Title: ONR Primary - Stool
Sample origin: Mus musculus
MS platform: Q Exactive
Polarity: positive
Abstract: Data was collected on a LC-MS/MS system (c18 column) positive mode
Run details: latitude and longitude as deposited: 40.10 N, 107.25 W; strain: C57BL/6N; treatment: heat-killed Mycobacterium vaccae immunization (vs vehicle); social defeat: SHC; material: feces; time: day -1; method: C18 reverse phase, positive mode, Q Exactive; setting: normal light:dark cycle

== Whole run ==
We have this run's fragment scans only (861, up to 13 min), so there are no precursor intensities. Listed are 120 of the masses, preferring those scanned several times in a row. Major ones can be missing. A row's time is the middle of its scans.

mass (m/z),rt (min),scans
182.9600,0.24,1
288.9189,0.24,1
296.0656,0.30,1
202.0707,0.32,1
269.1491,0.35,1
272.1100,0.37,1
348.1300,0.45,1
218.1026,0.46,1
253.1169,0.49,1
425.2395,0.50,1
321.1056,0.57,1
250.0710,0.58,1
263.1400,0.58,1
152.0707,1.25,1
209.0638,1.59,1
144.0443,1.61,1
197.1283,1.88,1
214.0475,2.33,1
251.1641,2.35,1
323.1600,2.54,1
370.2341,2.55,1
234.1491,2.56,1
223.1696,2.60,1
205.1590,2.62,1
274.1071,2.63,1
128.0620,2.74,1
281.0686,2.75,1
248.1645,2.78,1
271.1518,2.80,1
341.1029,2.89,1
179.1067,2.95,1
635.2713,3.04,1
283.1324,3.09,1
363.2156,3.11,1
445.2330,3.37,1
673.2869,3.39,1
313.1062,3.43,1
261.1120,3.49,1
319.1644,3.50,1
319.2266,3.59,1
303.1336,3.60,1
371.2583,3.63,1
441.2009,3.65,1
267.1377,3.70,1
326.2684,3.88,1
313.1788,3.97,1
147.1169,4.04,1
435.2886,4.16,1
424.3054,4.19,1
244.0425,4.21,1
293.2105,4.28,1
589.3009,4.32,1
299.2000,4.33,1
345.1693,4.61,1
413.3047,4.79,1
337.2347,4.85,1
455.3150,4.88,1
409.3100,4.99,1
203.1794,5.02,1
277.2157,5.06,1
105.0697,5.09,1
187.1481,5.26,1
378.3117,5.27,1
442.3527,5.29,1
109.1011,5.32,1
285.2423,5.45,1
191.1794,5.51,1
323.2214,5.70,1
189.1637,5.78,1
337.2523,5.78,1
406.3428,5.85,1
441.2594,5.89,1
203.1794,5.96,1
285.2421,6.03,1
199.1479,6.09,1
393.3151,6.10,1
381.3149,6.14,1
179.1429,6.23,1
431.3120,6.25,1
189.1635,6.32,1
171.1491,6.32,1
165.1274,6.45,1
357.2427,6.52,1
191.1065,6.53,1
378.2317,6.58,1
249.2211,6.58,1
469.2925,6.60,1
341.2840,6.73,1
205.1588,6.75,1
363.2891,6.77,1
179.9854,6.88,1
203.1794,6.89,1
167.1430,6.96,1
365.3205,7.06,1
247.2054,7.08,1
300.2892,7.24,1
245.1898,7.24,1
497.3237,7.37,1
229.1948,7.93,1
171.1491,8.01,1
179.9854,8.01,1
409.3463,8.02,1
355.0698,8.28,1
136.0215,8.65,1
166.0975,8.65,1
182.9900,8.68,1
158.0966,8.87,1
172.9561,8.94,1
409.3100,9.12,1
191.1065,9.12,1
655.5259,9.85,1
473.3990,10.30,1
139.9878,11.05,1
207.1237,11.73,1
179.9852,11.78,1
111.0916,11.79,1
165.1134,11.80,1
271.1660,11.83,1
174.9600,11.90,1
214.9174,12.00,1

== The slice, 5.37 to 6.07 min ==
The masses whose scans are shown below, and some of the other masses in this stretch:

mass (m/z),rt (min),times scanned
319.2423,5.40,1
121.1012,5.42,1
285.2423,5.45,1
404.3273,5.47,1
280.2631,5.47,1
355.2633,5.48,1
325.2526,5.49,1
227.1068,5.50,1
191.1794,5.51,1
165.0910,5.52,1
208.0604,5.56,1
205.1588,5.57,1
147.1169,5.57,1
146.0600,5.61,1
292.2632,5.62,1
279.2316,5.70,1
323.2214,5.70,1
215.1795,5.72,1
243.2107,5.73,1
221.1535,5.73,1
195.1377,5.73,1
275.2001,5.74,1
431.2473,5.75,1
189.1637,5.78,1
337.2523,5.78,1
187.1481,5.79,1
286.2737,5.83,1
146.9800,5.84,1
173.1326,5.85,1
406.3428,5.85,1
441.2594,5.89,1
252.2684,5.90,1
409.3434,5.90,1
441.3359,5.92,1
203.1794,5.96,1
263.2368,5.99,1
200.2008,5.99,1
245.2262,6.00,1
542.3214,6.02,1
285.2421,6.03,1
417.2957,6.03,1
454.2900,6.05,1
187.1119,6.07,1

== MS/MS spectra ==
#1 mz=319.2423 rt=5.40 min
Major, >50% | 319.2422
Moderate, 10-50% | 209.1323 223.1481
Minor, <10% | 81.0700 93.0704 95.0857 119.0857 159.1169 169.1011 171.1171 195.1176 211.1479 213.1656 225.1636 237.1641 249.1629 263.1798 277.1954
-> Composition C24H31+; not identified further. Confidence 0.90.
Peak assignments: m/z 81.0700 C6H9+; m/z 93.0704 C7H9+; m/z 95.0857 C7H11+; m/z 119.0857 C9H11+; m/z 159.1169 C12H15+ (C12H16 lost); m/z 169.1011 C13H13+ (C11H18 lost); m/z 171.1171 C13H15+ (C11H16 lost); m/z 195.1176 C15H15+ (C9H16 lost); m/z 209.1323 C16H17+ (C8H14 lost); m/z 211.1479 C16H19+ (C8H12 lost); m/z 223.1481 C17H19+ (C7H12 lost); m/z 225.1636 C17H21+ (C7H10 lost); m/z 237.1641 C18H21+ (C6H10 lost); m/z 249.1629 C19H21+ (C5H10 lost); m/z 263.1798 C20H23+ (C4H8 lost); m/z 277.1954 C21H25+ (C3H6 lost); m/z 319.2422 C24H31+ precursor

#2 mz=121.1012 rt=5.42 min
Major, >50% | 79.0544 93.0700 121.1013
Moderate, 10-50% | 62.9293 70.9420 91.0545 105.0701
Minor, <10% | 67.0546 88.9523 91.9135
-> Composition C9H13+; not identified further. Confidence 1.00.
Structure candidates for C9H14O [M+H-H2O]+, most likely first: cyclonona-2,6-dien-1-ol, OC1C=CCCC=CCC1 (6%); nona-3,5,7-trien-2-ol, CC=CC=CC=CC(C)O (3%); something else (91%)
Peak assignments: m/z 67.0546 C5H7+ (C4H6 lost); m/z 79.0544 C6H7+ (C3H6 lost); m/z 91.0545 C7H7+ (C2H6 lost); m/z 93.0700 C7H9+ (C2H4 lost); m/z 105.0701 C8H9+ (CH4 lost); m/z 121.1013 C9H13+ precursor

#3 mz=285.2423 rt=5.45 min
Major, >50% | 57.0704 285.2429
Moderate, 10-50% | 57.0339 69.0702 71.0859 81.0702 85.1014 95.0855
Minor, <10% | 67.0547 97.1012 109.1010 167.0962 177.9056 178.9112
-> Lipid MG 14:0 (C17H34O4, [M+H-H2O]+), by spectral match. Class: monoacylglycerol.
Peak assignments: m/z 57.0339 C3H5O+; m/z 57.0704 C4H9+; m/z 67.0547 C5H7+; m/z 69.0702 C5H9+; m/z 71.0859 C5H11+; m/z 81.0702 C6H9+; m/z 85.1014 C6H13+; m/z 95.0855 C7H11+ (C10H22O3 lost); m/z 97.1012 C7H13+ (C10H20O3 lost); m/z 109.1010 C8H13+ (C9H20O3 lost); m/z 285.2429 C17H33O3+ precursor

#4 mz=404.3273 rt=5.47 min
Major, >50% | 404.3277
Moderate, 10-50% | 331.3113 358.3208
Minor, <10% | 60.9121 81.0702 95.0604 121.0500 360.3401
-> Level 4: C24H41N3O2 | [M+H]+.
Peak assignments: m/z 81.0702 C6H9+; m/z 95.0604 C5H7N2+; m/z 331.3113 C22H39N2+ (C2H3NO2 lost); m/z 358.3208 C23H40N3+ (CH2O2 lost); m/z 404.3277 C24H42N3O2+ precursor

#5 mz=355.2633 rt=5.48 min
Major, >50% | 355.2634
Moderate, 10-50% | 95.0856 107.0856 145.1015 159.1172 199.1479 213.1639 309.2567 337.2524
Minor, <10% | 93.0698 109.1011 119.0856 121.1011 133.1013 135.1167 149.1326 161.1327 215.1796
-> Composition C24H35O2+; not identified further. Confidence 1.00. Likely class: Steroids and steroid derivatives.
Peak assignments: m/z 93.0698 C7H9+; m/z 95.0856 C7H11+; m/z 107.0856 C8H11+; m/z 109.1011 C8H13+; m/z 119.0856 C9H11+; m/z 121.1011 C9H13+; m/z 133.1013 C10H13+; m/z 135.1167 C10H15+; m/z 145.1015 C11H13+; m/z 149.1326 C11H17+; m/z 159.1172 C12H15+ (C12H20O2 lost); m/z 161.1327 C12H17+ (C12H18O2 lost); m/z 199.1479 C15H19+ (C9H16O2 lost); m/z 213.1639 C16H21+ (C8H14O2 lost); m/z 215.1796 C16H23+ (C8H12O2 lost); m/z 309.2567 C23H33+ (CH2O2 lost); m/z 337.2524 C24H33O+ (H2O lost); m/z 355.2634 C24H35O2+ precursor

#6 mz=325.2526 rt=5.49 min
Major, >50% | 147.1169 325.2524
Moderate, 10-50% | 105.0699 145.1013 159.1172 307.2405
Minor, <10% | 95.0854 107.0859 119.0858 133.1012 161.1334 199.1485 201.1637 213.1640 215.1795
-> Composition C23H33O+; not identified further. Confidence 0.99.
Peak assignments: m/z 95.0854 C7H11+; m/z 105.0699 C8H9+; m/z 107.0859 C8H11+; m/z 119.0858 C9H11+; m/z 133.1012 C10H13+ (C13H20O lost); m/z 145.1013 C11H13+ (C12H20O lost); m/z 147.1169 C11H15+ (C12H18O lost); m/z 159.1172 C12H15+ (C11H18O lost); m/z 161.1334 C12H17+ (C11H16O lost); m/z 199.1485 C15H19+ (C8H14O lost); m/z 201.1637 C15H21+ (C8H12O lost); m/z 213.1640 C16H21+ (C7H12O lost); m/z 215.1795 C16H23+ (C7H10O lost); m/z 325.2524 C23H33O+ precursor

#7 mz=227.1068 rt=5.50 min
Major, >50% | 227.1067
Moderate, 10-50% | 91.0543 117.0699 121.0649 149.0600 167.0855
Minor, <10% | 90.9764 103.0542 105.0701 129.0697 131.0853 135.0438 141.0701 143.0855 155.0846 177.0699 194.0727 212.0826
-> Composition C15H15O2+; not identified further. Confidence 1.00.
Peak assignments: m/z 91.0543 C7H7+ (C8H8O2 lost); m/z 103.0542 C8H7+ (C7H8O2 lost); m/z 105.0701 C8H9+ (C7H6O2 lost); m/z 117.0699 C9H9+ (C6H6O2 lost); m/z 121.0649 C8H9O+ (C7H6O lost); m/z 129.0697 C10H9+ (C5H6O2 lost); m/z 131.0853 C10H11+ (C5H4O2 lost); m/z 135.0438 C8H7O2+ (C7H8 lost); m/z 141.0701 C11H9+ (C4H6O2 lost); m/z 143.0855 C11H11+ (C4H4O2 lost); m/z 149.0600 C9H9O2+ (C6H6 lost); m/z 167.0855 C13H11+ (C2H4O2 lost); m/z 177.0699 C14H9+; m/z 194.0727 C14H10O+•; m/z 227.1067 C15H15O2+ precursor

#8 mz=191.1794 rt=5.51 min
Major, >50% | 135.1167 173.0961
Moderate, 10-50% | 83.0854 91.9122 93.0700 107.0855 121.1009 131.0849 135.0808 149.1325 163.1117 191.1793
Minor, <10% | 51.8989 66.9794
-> Composition C14H23+; not identified further. Confidence 1.00.
Structure candidates for C14H24O [M+H-H2O]+, most likely first: C=C(C)CC1(O)C2(C)CCC(C2)C1(C)C (7%); 2-methyl-4-(2,6,6-trimethylcyclohexen-1-yl)but-3-en-2-ol, CC1=C(C=CC(C)(C)O)C(C)(C)CCC1 (6%); 3,7-dimethyldodeca-1,6,10-trien-3-ol, C=CC(C)(O)CCC=C(C)CCC=CC (3%); something else (84%)
Peak assignments: m/z 83.0854 C6H11+ (C8H12 lost); m/z 93.0700 C7H9+ (C7H14 lost); m/z 107.0855 C8H11+ (C6H12 lost); m/z 121.1009 C9H13+ (C5H10 lost); m/z 135.1167 C10H15+ (C4H8 lost); m/z 149.1325 C11H17+ (C3H6 lost); m/z 191.1793 C14H23+ precursor

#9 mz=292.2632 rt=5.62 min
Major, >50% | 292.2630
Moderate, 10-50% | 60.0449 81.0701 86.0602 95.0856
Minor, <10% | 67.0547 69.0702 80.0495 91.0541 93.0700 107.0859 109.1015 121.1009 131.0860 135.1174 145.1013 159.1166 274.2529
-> Composition C19H34NO+; not identified further. Confidence 0.92.
Peak assignments: m/z 60.0449 C2H6NO+; m/z 67.0547 C5H7+; m/z 69.0702 C5H9+; m/z 80.0495 C5H6N+; m/z 81.0701 C6H9+; m/z 86.0602 C4H8NO+; m/z 91.0541 C7H7+; m/z 93.0700 C7H9+ (C12H25NO lost); m/z 95.0856 C7H11+ (C12H23NO lost); m/z 107.0859 C8H11+ (C11H23NO lost); m/z 109.1015 C8H13+ (C11H21NO lost); m/z 121.1009 C9H13+ (C10H21NO lost); m/z 131.0860 C10H11+; m/z 135.1174 C10H15+ (C9H19NO lost); m/z 145.1013 C11H13+; m/z 159.1166 C12H15+; m/z 274.2529 C19H32N+ (H2O lost); m/z 292.2630 C19H34NO+ precursor

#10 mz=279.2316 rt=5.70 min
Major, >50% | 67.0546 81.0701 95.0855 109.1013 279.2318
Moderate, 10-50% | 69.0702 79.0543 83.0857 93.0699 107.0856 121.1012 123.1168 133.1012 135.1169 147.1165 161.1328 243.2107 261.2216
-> Composition C18H31O2+; not identified further. Confidence 1.00. Likely class: Fatty Acyls.
Peak assignments: m/z 67.0546 C5H7+; m/z 69.0702 C5H9+; m/z 79.0543 C6H7+; m/z 81.0701 C6H9+ (C12H22O2 lost); m/z 83.0857 C6H11+ (C12H20O2 lost); m/z 93.0699 C7H9+ (C11H22O2 lost); m/z 95.0855 C7H11+ (C11H20O2 lost); m/z 107.0856 C8H11+ (C10H20O2 lost); m/z 109.1013 C8H13+ (C10H18O2 lost); m/z 121.1012 C9H13+ (C9H18O2 lost); m/z 123.1168 C9H15+ (C9H16O2 lost); m/z 133.1012 C10H13+ (C8H18O2 lost); m/z 135.1169 C10H15+ (C8H16O2 lost); m/z 147.1165 C11H15+ (C7H16O2 lost); m/z 161.1328 C12H17+ (C6H14O2 lost); m/z 243.2107 C18H27+ (2 H2O lost); m/z 261.2216 C18H29O+ (H2O lost); m/z 279.2318 C18H31O2+ precursor

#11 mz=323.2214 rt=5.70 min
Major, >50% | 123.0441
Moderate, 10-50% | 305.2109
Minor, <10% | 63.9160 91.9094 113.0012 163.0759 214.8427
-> C19H31O4+; most likely C19H30O4 as [M+H]+. No structure assigned. Confidence 0.93.
Structure candidates for C19H30O4 [M+H]+, most likely first: O=C(O)CCCCCCCCCCCCc1cc(O)cc(O)c1 (in silico) (17%); something else (83%)
Peak assignments: m/z 123.0441 C7H7O2+; m/z 163.0759 C10H11O2+ (C9H20O2 lost); m/z 305.2109 C19H29O3+ (H2O lost)

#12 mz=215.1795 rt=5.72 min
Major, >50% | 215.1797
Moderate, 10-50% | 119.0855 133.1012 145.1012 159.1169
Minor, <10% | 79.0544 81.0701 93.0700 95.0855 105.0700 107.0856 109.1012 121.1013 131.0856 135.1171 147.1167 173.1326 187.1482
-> Composition C16H23+; not identified further. Confidence 1.00.
Peak assignments: m/z 79.0544 C6H7+ (C10H16 lost); m/z 81.0701 C6H9+ (C10H14 lost); m/z 93.0700 C7H9+ (C9H14 lost); m/z 95.0855 C7H11+ (C9H12 lost); m/z 105.0700 C8H9+ (C8H14 lost); m/z 107.0856 C8H11+ (C8H12 lost); m/z 109.1012 C8H13+ (C8H10 lost); m/z 119.0855 C9H11+ (C7H12 lost); m/z 121.1013 C9H13+ (C7H10 lost); m/z 131.0856 C10H11+ (C6H12 lost); m/z 133.1012 C10H13+ (C6H10 lost); m/z 135.1171 C10H15+ (C6H8 lost); m/z 145.1012 C11H13+ (C5H10 lost); m/z 147.1167 C11H15+ (C5H8 lost); m/z 159.1169 C12H15+ (C4H8 lost); m/z 173.1326 C13H17+ (C3H6 lost); m/z 187.1482 C14H19+ (C2H4 lost); m/z 215.1797 C16H23+ precursor

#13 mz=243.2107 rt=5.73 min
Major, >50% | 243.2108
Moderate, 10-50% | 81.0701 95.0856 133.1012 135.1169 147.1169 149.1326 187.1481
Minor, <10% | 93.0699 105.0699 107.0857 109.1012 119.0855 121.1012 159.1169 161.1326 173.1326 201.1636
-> Composition C18H27+; not identified further. Confidence 1.00.
Peak assignments: m/z 81.0701 C6H9+ (C12H18 lost); m/z 93.0699 C7H9+ (C11H18 lost); m/z 95.0856 C7H11+ (C11H16 lost); m/z 105.0699 C8H9+ (C10H18 lost); m/z 107.0857 C8H11+ (C10H16 lost); m/z 109.1012 C8H13+ (C10H14 lost); m/z 119.0855 C9H11+ (C9H16 lost); m/z 121.1012 C9H13+ (C9H14 lost); m/z 133.1012 C10H13+ (C8H14 lost); m/z 135.1169 C10H15+ (C8H12 lost); m/z 147.1169 C11H15+ (C7H12 lost); m/z 149.1326 C11H17+ (C7H10 lost); m/z 159.1169 C12H15+ (C6H12 lost); m/z 161.1326 C12H17+ (C6H10 lost); m/z 173.1326 C13H17+ (C5H10 lost); m/z 187.1481 C14H19+ (C4H8 lost); m/z 201.1636 C15H21+ (C3H6 lost); m/z 243.2108 C18H27+ precursor

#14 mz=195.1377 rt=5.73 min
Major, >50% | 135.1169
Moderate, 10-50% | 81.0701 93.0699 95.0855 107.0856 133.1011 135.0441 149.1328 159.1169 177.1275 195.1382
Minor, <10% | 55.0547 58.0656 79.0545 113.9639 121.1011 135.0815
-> C12H19O2+; most likely C12H18O2 as [M+H]+. No structure assigned. Confidence 0.95. Likely class: Lactones.
Peak assignments: m/z 55.0547 C4H7+ (C8H12O2 lost); m/z 79.0545 C6H7+ (C6H12O2 lost); m/z 81.0701 C6H9+ (C6H10O2 lost); m/z 93.0699 C7H9+ (C5H10O2 lost); m/z 95.0855 C7H11+ (C5H8O2 lost); m/z 107.0856 C8H11+ (C4H8O2 lost); m/z 121.1011 C9H13+ (C3H6O2 lost); m/z 133.1011 C10H13+ (C2H6O2 lost); m/z 135.0815 C9H11O+ (C3H8O lost); m/z 135.1169 C10H15+ (C2H4O2 lost); m/z 149.1328 C11H17+ (CH2O2 lost); m/z 159.1169 C12H15+ (2 H2O lost); m/z 177.1275 C12H17O+ (H2O lost); m/z 195.1382 C12H19O2+ precursor

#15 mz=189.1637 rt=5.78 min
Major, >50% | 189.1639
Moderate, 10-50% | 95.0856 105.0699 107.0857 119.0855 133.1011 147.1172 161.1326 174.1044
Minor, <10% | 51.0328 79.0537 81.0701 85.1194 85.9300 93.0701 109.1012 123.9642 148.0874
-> Composition C14H21+; not identified further. Confidence 1.00.
Peak assignments: m/z 79.0537 C6H7+ (C8H14 lost); m/z 81.0701 C6H9+ (C8H12 lost); m/z 93.0701 C7H9+ (C7H12 lost); m/z 95.0856 C7H11+ (C7H10 lost); m/z 105.0699 C8H9+ (C6H12 lost); m/z 107.0857 C8H11+ (C6H10 lost); m/z 109.1012 C8H13+ (C6H8 lost); m/z 119.0855 C9H11+ (C5H10 lost); m/z 133.1011 C10H13+ (C4H8 lost); m/z 147.1172 C11H15+ (C3H6 lost); m/z 161.1326 C12H17+ (C2H4 lost); m/z 189.1639 C14H21+ precursor

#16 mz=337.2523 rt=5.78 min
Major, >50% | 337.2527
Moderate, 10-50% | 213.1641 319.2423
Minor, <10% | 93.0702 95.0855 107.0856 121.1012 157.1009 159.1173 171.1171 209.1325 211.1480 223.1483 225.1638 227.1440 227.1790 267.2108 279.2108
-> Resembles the [M+H-2H2O]+ spectrum of 7-hydroxy-10-(hydroxymethyl)-4,8,11,15-tetramethylbicyclo[11.2.0]pentadeca-4,8,14-trien-6-one (CC1=CC(=O)C(O)C(C)=CC(CO)C(C)CC2C=C(C)C2CC1, m/z 283.2056); the precursor differs by +C4H6. Ion formula C24H33O+. Treat the relationship as a lead only.
Peak assignments: m/z 93.0702 C7H9+; m/z 95.0855 C7H11+; m/z 107.0856 C8H11+; m/z 121.1012 C9H13+; m/z 157.1009 C12H13+ (C12H20O lost); m/z 159.1173 C12H15+ (C12H18O lost); m/z 171.1171 C13H15+ (C11H18O lost); m/z 209.1325 C16H17+ (C8H16O lost); m/z 211.1480 C16H19+ (C8H14O lost); m/z 213.1641 C16H21+ (C8H12O lost); m/z 223.1483 C17H19+ (C7H14O lost); m/z 225.1638 C17H21+ (C7H12O lost); m/z 227.1440 C16H19O+ (C8H14 lost); m/z 227.1790 C17H23+ (C7H10O lost); m/z 267.2108 C20H27+ (C4H6O lost); m/z 279.2108 C21H27+ (C3H6O lost); m/z 319.2423 C24H31+ (H2O lost); m/z 337.2527 C24H33O+ precursor

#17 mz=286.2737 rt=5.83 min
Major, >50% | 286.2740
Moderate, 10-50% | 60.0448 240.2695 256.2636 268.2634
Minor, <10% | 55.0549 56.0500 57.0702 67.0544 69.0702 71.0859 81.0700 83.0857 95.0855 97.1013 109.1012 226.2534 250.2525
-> Composition C17H36NO2+; not identified further. Confidence 1.00.
Peak assignments: m/z 55.0549 C4H7+; m/z 56.0500 C3H6N+; m/z 57.0702 C4H9+; m/z 60.0448 C2H6NO+; m/z 67.0544 C5H7+; m/z 69.0702 C5H9+; m/z 71.0859 C5H11+; m/z 81.0700 C6H9+; m/z 83.0857 C6H11+; m/z 95.0855 C7H11+; m/z 97.1013 C7H13+ (C10H23NO2 lost); m/z 109.1012 C8H13+; m/z 226.2534 C15H32N+ (C2H4O2 lost); m/z 240.2695 C16H34N+ (CH2O2 lost); m/z 250.2525 C17H32N+ (2 H2O lost); m/z 256.2636 C16H34NO+ (CH2O lost); m/z 268.2634 C17H34NO+ (H2O lost); m/z 286.2740 C17H36NO2+ precursor

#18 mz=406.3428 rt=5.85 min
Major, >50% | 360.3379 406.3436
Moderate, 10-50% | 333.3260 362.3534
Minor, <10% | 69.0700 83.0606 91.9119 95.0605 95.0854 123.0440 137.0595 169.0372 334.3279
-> C24H44N3O2+; most likely C24H43N3O2 as [M+H]+. No structure assigned. Confidence 0.96. Likely class: Carboxylic acids and derivatives.
Peak assignments: m/z 69.0700 C5H9+; m/z 83.0606 C4H7N2+; m/z 95.0605 C5H7N2+; m/z 95.0854 C7H11+; m/z 123.0440 C7H7O2+; m/z 137.0595 C8H9O2+; m/z 333.3260 C22H41N2+ (C2H3NO2 lost); m/z 360.3379 C23H42N3+ (CH2O2 lost); m/z 362.3534 C23H44N3+ (CO2 lost); m/z 406.3436 C24H44N3O2+ precursor

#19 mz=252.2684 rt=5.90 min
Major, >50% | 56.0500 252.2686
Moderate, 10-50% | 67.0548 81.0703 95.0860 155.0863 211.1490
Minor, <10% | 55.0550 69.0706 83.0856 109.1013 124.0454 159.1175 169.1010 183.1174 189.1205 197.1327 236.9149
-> Composition C17H34N+; not identified further. Confidence 0.99.
Peak assignments: m/z 55.0550 C4H7+ (C13H27N lost); m/z 56.0500 C3H6N+ (C14H28 lost); m/z 67.0548 C5H7+ (C12H27N lost); m/z 69.0706 C5H9+ (C12H25N lost); m/z 81.0703 C6H9+ (C11H25N lost); m/z 83.0856 C6H11+ (C11H23N lost); m/z 95.0860 C7H11+ (C10H23N lost); m/z 109.1013 C8H13+ (C9H21N lost); m/z 252.2686 C17H34N+ precursor

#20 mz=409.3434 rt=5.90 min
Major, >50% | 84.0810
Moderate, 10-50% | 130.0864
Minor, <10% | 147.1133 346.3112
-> C24H45N2O3+; most likely C24H44N2O3 as [M+H]+. No structure assigned. Confidence 0.98. Likely class: Carboxylic acids and derivatives.
Peak assignments: m/z 84.0810 C5H10N+; m/z 130.0864 C6H12NO2+; m/z 147.1133 C6H15N2O2+; m/z 346.3112 C23H40NO+ (CH5NO2 lost)

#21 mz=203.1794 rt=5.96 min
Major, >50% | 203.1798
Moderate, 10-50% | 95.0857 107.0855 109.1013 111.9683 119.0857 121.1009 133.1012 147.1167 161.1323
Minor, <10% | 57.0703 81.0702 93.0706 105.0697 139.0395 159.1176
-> Composition C15H23+; not identified further. Confidence 1.00.
Peak assignments: m/z 57.0703 C4H9+ (C11H14 lost); m/z 81.0702 C6H9+ (C9H14 lost); m/z 93.0706 C7H9+ (C8H14 lost); m/z 95.0857 C7H11+ (C8H12 lost); m/z 105.0697 C8H9+ (C7H14 lost); m/z 107.0855 C8H11+ (C7H12 lost); m/z 109.1013 C8H13+ (C7H10 lost); m/z 119.0857 C9H11+ (C6H12 lost); m/z 121.1009 C9H13+ (C6H10 lost); m/z 133.1012 C10H13+ (C5H10 lost); m/z 147.1167 C11H15+ (C4H8 lost); m/z 159.1176 C12H15+ (C3H8 lost); m/z 161.1323 C12H17+ (C3H6 lost); m/z 203.1798 C15H23+ precursor

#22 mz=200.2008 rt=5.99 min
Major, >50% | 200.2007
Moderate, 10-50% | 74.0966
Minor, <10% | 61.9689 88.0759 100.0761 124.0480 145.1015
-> C12H26NO+; most likely C12H25NO as [M+H]+. No structure assigned. Confidence 0.92.
Structure candidates for C12H25NO [M+H]+, most likely first: N,N-diethyloctanamide, CCCCCCCC(=O)N(CC)CC (22%); Dodecanamide, CCCCCCCCCCCC(N)=O (16%); something else (62%)
Peak assignments: m/z 74.0966 C4H12N+ (C8H14O lost); m/z 88.0759 C4H10NO+ (C8H16 lost); m/z 100.0761 C5H10NO+ (C7H16 lost); m/z 200.2007 C12H26NO+ precursor

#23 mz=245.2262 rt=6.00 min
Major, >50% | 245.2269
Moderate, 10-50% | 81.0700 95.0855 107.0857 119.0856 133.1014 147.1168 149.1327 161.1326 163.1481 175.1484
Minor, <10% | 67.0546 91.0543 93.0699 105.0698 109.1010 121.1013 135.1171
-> Composition C18H29+; not identified further. Confidence 1.00.
Peak assignments: m/z 67.0546 C5H7+ (C13H22 lost); m/z 81.0700 C6H9+ (C12H20 lost); m/z 91.0543 C7H7+ (C11H22 lost); m/z 93.0699 C7H9+ (C11H20 lost); m/z 95.0855 C7H11+ (C11H18 lost); m/z 105.0698 C8H9+ (C10H20 lost); m/z 107.0857 C8H11+ (C10H18 lost); m/z 109.1010 C8H13+ (C10H16 lost); m/z 119.0856 C9H11+ (C9H18 lost); m/z 121.1013 C9H13+ (C9H16 lost); m/z 133.1014 C10H13+ (C8H16 lost); m/z 135.1171 C10H15+ (C8H14 lost); m/z 147.1168 C11H15+ (C7H14 lost); m/z 149.1327 C11H17+ (C7H12 lost); m/z 161.1326 C12H17+ (C6H12 lost); m/z 163.1481 C12H19+ (C6H10 lost); m/z 175.1484 C13H19+ (C5H10 lost); m/z 245.2269 C18H29+ precursor

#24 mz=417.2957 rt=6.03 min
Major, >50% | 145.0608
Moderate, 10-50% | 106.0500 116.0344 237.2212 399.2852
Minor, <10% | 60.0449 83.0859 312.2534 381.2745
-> C21H41N2O6+; most likely C21H40N2O6 as [M+H]+. No structure assigned. Confidence 0.96.
Structure candidates for C21H40N2O6 [M+H]+, most likely first: CCCCCCCCCCCCCC(O)CC(=O)NCC(=O)NC(CO)C(=O)O (in silico) (15%); CC(C)CCCCCCCCCCC(O)CC(=O)NCC(=O)NC(CO)C(=O)O (in silico) (6%); something else (79%)
Peak assignments: m/z 60.0449 C2H6NO+; m/z 83.0859 C6H11+; m/z 106.0500 C3H8NO3+; m/z 116.0344 C4H6NO3+; m/z 145.0608 C5H9N2O3+; m/z 237.2212 C16H29O+ (C5H12N2O5 lost); m/z 312.2534 C18H34NO3+ (C3H7NO3 lost); m/z 381.2745 C21H37N2O4+ (2 H2O lost); m/z 399.2852 C21H39N2O5+ (H2O lost)

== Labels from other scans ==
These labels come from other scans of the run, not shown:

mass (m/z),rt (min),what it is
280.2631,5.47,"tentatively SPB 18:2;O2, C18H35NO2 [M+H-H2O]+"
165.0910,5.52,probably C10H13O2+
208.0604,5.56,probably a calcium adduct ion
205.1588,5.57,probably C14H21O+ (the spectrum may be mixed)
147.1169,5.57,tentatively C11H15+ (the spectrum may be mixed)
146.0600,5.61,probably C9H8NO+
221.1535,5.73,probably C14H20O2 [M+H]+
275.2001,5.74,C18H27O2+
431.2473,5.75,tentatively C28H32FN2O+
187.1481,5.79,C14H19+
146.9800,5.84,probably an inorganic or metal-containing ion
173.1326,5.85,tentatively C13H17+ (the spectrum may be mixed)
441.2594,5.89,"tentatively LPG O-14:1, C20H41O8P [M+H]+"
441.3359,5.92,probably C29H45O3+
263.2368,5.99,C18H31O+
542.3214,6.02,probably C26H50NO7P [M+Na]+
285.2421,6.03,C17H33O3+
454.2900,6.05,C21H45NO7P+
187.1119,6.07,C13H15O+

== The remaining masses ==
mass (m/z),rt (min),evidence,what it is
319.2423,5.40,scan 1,C24H31+
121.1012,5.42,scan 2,C9H13+
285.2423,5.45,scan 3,"putatively MG 14:0, C17H34O4 [M+H-H2O]+"
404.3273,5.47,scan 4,probably C24H41N3O2 [M+H]+
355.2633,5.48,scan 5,C24H35O2+
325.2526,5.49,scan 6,C23H33O+
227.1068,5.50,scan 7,C15H15O2+
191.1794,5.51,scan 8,C14H23+
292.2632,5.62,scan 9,C19H34NO+
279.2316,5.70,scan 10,C18H31O2+
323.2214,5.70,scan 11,probably C19H30O4 [M+H]+
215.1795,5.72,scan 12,C16H23+
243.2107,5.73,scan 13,C18H27+
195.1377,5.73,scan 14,probably C12H18O2 [M+H]+
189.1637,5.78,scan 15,C14H21+
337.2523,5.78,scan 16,C24H33O+
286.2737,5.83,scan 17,C17H36NO2+
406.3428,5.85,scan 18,probably C24H43N3O2 [M+H]+
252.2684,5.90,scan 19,C17H34N+
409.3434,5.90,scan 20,probably C24H44N2O3 [M+H]+
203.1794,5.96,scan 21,C15H23+
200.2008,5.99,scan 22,probably C12H25NO [M+H]+
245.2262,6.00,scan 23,C18H29+
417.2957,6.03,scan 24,probably C21H40N2O6 [M+H]+